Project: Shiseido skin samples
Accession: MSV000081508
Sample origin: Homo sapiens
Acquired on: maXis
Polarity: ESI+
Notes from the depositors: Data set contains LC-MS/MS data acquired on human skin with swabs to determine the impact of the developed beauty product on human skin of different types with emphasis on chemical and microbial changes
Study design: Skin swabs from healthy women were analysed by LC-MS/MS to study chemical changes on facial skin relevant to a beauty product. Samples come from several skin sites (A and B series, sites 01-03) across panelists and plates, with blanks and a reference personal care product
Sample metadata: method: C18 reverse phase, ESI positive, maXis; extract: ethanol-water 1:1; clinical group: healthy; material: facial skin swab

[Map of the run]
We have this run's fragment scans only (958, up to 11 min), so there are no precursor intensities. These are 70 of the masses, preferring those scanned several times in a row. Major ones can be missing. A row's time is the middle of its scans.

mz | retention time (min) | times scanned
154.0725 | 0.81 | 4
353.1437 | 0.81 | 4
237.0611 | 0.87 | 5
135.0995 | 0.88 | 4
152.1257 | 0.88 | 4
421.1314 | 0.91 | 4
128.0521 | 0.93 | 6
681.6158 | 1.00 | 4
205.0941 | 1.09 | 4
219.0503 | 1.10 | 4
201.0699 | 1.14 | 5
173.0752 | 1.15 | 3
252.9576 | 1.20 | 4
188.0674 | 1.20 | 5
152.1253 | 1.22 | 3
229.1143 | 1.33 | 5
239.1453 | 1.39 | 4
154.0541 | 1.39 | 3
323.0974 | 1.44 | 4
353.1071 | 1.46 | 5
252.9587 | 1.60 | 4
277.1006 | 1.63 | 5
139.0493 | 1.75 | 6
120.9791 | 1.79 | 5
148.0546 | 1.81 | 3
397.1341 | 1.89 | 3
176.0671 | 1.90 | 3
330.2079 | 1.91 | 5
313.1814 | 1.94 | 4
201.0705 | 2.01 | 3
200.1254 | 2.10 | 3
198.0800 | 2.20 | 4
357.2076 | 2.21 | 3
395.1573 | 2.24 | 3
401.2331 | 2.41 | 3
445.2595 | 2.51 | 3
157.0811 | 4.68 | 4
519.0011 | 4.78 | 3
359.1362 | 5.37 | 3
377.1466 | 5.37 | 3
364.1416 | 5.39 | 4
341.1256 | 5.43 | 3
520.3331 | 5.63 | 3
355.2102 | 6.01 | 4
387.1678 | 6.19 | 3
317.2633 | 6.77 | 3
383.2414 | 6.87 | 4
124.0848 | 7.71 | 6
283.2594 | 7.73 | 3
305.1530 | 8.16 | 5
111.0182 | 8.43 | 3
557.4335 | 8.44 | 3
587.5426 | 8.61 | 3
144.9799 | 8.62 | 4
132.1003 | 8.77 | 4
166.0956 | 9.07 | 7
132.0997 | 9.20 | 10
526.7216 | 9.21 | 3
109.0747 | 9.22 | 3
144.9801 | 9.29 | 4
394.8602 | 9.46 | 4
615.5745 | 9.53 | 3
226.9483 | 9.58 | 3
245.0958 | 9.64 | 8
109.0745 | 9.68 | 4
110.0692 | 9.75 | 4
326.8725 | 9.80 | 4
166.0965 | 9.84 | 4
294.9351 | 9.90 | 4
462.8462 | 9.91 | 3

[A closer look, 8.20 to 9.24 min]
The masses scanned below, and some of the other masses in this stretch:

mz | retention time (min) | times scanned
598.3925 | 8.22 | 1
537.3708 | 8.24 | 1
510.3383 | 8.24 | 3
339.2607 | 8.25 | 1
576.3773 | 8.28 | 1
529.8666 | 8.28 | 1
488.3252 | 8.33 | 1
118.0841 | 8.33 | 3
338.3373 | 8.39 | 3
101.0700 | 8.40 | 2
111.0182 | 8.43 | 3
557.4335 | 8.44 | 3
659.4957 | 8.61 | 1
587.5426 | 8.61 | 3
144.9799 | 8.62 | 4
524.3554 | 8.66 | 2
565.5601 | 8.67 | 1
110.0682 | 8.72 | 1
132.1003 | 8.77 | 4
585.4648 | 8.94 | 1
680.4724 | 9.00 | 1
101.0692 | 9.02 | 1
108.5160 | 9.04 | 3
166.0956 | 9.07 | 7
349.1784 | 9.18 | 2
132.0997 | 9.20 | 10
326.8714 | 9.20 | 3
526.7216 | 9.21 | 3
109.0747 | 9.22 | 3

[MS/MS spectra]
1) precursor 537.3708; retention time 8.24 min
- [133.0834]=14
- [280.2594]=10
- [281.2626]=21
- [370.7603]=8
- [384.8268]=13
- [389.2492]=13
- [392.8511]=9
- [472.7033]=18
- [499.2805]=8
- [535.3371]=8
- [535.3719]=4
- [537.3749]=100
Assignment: Best ion formula, uncertain: C29H54NaO7+. This ion alone may not settle the call.

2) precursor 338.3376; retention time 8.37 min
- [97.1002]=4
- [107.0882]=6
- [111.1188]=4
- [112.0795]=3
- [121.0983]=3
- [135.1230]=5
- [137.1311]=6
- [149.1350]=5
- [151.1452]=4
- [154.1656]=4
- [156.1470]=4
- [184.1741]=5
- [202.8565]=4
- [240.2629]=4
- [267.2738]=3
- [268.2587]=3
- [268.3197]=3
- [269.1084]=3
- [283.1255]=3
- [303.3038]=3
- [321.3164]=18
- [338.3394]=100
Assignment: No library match. Formula: undetermined. Fragments with one fitting formula: 111.1188 C8H15+, 97.1002 C7H13+.

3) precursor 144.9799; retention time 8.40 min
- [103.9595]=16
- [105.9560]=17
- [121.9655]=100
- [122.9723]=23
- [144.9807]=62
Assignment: Reads as inorganic or metal-containing ion. Confidence 0.80.

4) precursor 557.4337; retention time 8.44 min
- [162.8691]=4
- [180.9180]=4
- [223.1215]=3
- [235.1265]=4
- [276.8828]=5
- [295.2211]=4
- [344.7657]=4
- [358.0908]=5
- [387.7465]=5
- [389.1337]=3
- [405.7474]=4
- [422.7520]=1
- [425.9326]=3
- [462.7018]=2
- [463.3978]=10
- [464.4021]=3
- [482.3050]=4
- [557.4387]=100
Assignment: Best ion formula, uncertain: C30H62NaO7+. This ion alone may not settle the call.

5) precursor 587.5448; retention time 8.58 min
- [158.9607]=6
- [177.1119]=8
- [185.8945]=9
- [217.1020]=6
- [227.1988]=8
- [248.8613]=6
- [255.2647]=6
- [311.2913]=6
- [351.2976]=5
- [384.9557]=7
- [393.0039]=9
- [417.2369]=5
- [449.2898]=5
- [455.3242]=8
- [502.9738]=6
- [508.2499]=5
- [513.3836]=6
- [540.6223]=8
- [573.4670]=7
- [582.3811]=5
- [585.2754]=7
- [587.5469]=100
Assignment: Best ion formula, uncertain: C36H72N2NaO2+. This ion alone may not settle the call.

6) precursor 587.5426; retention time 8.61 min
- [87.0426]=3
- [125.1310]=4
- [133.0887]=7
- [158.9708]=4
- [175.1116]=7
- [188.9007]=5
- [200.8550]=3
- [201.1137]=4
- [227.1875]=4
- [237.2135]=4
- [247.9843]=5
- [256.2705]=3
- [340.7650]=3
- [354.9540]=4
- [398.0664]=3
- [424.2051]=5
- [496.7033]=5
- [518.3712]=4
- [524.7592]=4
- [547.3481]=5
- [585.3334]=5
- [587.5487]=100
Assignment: Ion formula C36H72N2NaO2+; adduct and structure open. This ion alone may not settle the call.

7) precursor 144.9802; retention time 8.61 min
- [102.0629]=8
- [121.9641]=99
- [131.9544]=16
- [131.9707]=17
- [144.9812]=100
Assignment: Reads as inorganic or metal-containing ion. This scan alone may not settle the call. Confidence 0.51.

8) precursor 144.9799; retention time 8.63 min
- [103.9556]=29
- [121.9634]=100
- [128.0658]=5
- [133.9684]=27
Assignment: Reads as inorganic or metal-containing ion. This scan alone may not settle the call. Confidence 0.71.

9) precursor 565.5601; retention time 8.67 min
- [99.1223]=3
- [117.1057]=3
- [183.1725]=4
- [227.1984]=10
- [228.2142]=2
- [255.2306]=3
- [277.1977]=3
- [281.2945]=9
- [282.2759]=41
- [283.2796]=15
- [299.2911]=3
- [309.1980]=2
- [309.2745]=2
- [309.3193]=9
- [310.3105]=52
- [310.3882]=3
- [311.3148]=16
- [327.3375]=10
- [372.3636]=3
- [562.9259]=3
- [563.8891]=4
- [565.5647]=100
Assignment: [M+H]+ of C36H72N2O2; probably N-[2-(hexadecanoylamino)ethyl]octadecanamide, CCCCCCCCCCCCCCCCCC(=O)NCCNC(=O)CCCCCCCCCCCCCCC or a near isomer. Confidence 0.72. Likely class: Fatty Acyls. This scan alone may not settle the call.

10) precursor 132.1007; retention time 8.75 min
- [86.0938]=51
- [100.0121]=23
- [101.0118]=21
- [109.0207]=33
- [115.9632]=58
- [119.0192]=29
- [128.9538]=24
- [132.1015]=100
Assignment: Best ion formula, uncertain: C6H14NO2+. This scan alone may not settle the call. Much of the strong signal is not assigned to this ion.

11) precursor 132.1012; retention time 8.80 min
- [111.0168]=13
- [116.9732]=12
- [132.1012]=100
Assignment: Best ion formula, uncertain: C6H14NO2+. This scan alone may not settle the call.

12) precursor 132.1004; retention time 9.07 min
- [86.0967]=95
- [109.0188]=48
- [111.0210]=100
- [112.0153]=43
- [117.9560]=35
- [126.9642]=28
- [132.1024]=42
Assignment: Best ion formula, uncertain: C6H14NO2+. This scan alone may not settle the call. Much of the strong signal is not assigned to this ion.

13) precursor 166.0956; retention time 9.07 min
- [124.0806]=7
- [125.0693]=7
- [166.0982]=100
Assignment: Best ion formula, uncertain: C8H12N3O+. This scan alone may not settle the call.

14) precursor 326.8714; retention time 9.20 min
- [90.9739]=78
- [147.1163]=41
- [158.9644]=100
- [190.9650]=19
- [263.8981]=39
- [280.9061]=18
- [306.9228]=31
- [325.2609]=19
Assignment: Reads as inorganic or metal-containing ion. Confidence 0.80.

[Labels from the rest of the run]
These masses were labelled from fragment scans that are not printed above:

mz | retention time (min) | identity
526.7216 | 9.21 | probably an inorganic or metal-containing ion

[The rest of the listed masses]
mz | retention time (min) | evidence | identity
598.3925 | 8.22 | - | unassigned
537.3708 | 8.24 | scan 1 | tentatively C29H54NaO7+
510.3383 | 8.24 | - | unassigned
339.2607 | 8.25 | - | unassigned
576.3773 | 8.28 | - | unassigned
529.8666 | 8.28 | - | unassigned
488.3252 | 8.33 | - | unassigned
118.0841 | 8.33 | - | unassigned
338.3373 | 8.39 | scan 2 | unassigned
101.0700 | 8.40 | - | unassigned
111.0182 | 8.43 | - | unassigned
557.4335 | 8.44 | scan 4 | tentatively C30H62NaO7+
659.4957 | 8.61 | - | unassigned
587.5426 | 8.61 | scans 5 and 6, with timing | probably [M+Na]+ of the molecule that gives 565.5601 (likely N-[2-(hexadecanoylamino)ethyl]octadecanamide or an isomer), usually a lab contaminant
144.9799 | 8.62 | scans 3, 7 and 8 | probably an inorganic or metal-containing ion
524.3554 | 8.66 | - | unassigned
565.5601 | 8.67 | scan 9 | likely N-[2-(hexadecanoylamino)ethyl]octadecanamide or an isomer, C36H72N2O2 [M+H]+, usually a lab contaminant
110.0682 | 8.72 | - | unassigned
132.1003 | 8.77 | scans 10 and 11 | tentatively C6H14NO2+ (the spectrum may be mixed)
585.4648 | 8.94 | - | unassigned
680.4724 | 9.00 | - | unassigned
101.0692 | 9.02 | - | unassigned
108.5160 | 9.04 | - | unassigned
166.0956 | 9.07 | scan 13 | tentatively C8H12N3O+
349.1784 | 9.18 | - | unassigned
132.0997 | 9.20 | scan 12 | tentatively C6H14NO2+ (the spectrum may be mixed)
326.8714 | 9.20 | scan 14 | probably an inorganic or metal-containing ion
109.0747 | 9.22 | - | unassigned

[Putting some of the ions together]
- At 8.67 min, 2 masses probably come from one molecule, likely N-[2-(hexadecanoylamino)ethyl]octadecanamide or an isomer (C36H72N2O2), usually a lab contaminant: 565.5601 [M+H]+ and 587.5426 [M+Na]+.